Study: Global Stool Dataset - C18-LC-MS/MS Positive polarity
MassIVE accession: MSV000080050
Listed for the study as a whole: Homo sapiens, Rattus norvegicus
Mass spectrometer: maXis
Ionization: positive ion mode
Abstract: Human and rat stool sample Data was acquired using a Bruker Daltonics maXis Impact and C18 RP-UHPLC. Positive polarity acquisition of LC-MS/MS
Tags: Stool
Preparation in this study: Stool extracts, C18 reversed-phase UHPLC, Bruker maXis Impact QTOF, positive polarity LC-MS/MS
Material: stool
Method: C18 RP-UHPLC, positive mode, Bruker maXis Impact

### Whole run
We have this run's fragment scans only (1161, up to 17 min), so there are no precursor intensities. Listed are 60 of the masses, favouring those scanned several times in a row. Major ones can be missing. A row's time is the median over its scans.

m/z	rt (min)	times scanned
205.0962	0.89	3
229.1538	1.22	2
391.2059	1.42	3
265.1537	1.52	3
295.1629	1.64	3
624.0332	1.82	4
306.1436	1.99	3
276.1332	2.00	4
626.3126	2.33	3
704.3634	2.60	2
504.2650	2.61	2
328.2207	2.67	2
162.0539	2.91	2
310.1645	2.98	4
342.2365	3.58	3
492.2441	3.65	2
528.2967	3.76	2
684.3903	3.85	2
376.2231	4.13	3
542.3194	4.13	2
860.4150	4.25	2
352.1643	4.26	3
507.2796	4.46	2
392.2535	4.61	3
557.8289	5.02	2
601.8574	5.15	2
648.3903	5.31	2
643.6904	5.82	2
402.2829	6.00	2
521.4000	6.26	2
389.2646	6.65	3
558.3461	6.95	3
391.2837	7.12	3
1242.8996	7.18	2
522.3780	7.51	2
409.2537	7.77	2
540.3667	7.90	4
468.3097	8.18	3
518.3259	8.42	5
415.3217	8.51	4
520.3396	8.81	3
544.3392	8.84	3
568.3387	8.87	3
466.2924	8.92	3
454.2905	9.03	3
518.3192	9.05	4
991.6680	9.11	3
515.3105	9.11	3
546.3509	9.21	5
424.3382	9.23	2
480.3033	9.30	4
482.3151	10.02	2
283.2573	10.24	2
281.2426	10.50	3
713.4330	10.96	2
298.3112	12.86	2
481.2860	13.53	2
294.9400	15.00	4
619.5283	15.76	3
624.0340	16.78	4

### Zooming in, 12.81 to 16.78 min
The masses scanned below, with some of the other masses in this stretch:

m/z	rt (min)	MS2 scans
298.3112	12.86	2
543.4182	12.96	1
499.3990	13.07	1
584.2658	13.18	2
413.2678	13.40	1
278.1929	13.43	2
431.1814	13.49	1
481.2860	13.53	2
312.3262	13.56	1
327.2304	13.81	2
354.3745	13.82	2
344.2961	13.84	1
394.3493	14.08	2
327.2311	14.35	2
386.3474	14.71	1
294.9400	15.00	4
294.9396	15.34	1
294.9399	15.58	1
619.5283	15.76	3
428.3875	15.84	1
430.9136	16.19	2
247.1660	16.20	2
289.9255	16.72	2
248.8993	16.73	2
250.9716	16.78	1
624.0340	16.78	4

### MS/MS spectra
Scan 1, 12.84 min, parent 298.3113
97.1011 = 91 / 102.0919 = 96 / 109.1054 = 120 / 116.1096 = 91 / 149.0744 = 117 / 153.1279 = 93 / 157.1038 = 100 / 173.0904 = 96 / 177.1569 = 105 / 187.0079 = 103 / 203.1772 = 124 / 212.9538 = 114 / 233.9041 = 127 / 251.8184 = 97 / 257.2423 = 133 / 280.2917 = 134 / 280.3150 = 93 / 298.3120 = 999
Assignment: Ion formula probably C19H40NO+. This scan alone may not settle the call. Much of the strong signal is not assigned to this ion.

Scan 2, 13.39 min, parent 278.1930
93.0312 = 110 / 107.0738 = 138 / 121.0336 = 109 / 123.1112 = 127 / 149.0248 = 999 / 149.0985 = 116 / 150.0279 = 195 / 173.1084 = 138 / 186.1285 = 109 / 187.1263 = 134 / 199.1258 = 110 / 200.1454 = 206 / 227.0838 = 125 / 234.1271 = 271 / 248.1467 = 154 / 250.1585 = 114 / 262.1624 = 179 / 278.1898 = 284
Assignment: Ion formula probably C20H24N+. This scan alone may not settle the call.

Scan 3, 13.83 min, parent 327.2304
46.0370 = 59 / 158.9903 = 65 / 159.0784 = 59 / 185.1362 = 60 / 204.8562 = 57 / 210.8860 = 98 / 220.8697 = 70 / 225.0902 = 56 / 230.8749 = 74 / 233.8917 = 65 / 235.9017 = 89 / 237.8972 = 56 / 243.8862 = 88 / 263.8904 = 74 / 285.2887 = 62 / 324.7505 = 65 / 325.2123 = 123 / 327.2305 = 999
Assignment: Ion formula probably C20H32NaO2+. Another ion of the same compound would help confirm this.

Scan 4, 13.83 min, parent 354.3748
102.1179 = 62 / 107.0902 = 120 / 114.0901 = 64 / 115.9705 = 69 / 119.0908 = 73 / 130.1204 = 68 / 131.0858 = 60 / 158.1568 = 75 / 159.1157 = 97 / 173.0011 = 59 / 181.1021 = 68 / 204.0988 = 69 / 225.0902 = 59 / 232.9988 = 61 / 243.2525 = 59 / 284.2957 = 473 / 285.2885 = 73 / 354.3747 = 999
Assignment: Composition C23H48NO+; not identified further. This scan alone may not settle the call.

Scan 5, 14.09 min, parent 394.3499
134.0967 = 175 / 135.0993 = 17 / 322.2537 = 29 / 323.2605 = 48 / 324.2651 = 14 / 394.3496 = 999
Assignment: Likely DODPA, CC(C)(C)CC(C)(C)c1ccc(Nc2ccc(C(C)(C)CC(C)(C)C)cc2)cc1 (C28H43N, [M+H]+). Confidence 0.71. Likely class: Benzene and substituted derivatives.
Peak formulas, by exact mass: 394.3496 precursor; 322.2537 C23H32N+ (*C(C)(C)c1ccc(Nc2ccc(C(C)(C)CC(C)(C)C)cc2)cc1); 134.0967 C9H12N+
Ranked candidates for C28H43N [M+H]+: DODPA, CC(C)(C)CC(C)(C)c1ccc(Nc2ccc(C(C)(C)CC(C)(C)C)cc2)cc1, p=71%; CCCCCC(C)(C)c1ccc(Nc2ccc(C(C)(C)CCCCC)cc2)cc1, p=12%; CCC(C)(C)C(C)(C)c1ccc(Nc2ccc(C(C)(C)C(C)(C)CC)cc2)cc1, p=4%; not listed, p=13%

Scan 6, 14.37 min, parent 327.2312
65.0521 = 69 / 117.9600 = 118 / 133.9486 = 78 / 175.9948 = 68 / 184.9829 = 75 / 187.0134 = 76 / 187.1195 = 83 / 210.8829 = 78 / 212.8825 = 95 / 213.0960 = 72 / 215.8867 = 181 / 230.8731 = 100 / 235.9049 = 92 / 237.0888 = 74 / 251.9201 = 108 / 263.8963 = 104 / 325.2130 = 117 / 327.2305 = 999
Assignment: Ion formula probably C22H31O2+. This scan alone may not settle the call.

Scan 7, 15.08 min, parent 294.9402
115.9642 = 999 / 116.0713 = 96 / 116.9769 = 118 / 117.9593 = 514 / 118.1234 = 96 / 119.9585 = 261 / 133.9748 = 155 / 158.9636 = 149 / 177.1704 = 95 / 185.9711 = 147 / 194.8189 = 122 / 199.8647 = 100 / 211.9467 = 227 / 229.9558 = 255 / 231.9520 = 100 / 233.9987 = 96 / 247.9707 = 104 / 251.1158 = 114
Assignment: Not annotated.

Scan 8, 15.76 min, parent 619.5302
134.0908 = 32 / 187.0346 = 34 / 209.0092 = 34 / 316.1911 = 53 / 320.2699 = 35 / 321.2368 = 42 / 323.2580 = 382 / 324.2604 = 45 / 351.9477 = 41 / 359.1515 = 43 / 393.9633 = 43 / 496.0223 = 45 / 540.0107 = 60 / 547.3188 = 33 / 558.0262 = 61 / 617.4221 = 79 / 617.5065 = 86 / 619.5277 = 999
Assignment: Ion formula probably C39H71O5+.

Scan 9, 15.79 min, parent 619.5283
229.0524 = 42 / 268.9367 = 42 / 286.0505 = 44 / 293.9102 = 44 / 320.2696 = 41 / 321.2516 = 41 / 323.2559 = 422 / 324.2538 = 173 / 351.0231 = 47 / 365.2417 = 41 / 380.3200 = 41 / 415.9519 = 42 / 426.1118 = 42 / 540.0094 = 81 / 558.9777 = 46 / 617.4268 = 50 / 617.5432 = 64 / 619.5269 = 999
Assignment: Ion formula probably C37H72NaO5+. Another ion of the same compound would help confirm this.

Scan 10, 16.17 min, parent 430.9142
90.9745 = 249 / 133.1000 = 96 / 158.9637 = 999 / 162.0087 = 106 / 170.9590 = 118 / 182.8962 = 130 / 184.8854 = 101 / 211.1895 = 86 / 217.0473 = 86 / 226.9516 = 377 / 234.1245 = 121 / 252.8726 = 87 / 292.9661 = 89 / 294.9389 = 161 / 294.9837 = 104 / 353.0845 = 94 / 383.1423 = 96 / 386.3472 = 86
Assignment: Reads as salt cluster ion. This scan alone may not settle the call. Confidence 0.76.

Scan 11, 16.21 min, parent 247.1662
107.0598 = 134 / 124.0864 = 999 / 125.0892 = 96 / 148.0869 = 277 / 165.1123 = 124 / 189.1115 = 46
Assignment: Ion formula probably C12H19N6+. Confidence 0.74.
Peak formulas, by exact mass: 189.1115 C10H13N4+; 165.1123 C8H13N4+; 148.0869 C8H10N3+; 124.0864 C6H10N3+; 107.0598 C6H7N2+

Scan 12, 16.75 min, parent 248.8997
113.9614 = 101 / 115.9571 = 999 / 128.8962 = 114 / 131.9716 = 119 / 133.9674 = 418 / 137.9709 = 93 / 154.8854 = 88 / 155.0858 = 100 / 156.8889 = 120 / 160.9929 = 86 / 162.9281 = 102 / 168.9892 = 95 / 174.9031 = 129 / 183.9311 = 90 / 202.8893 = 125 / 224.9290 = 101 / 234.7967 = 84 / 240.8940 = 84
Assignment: Reads as inorganic or metal-containing ion. This scan alone may not settle the call. Confidence 0.78.

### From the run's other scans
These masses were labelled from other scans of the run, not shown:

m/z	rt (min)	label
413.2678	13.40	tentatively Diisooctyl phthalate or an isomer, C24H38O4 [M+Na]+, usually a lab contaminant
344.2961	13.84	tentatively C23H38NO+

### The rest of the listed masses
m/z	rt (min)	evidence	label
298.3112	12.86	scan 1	tentatively C19H40NO+ (the spectrum may be mixed)
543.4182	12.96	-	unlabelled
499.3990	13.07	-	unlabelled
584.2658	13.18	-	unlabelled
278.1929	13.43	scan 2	tentatively C20H24N+
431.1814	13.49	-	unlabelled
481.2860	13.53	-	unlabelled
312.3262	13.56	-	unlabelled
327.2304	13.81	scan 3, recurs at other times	tentatively C20H32NaO2+ (perhaps background, or a peak's tail)
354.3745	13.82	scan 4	probably C23H48NO+
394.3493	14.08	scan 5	likely DODPA, C28H43N [M+H]+, usually a lab contaminant
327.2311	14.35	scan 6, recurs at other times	tentatively C22H31O2+ (perhaps background, or a peak's tail)
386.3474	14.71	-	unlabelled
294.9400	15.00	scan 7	unlabelled
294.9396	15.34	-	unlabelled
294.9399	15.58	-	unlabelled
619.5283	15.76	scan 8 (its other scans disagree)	tentatively C39H71O5+
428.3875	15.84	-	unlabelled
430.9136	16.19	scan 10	probably a salt cluster ion
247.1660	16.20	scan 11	tentatively C12H19N6+
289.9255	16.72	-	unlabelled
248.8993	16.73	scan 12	probably an inorganic or metal-containing ion
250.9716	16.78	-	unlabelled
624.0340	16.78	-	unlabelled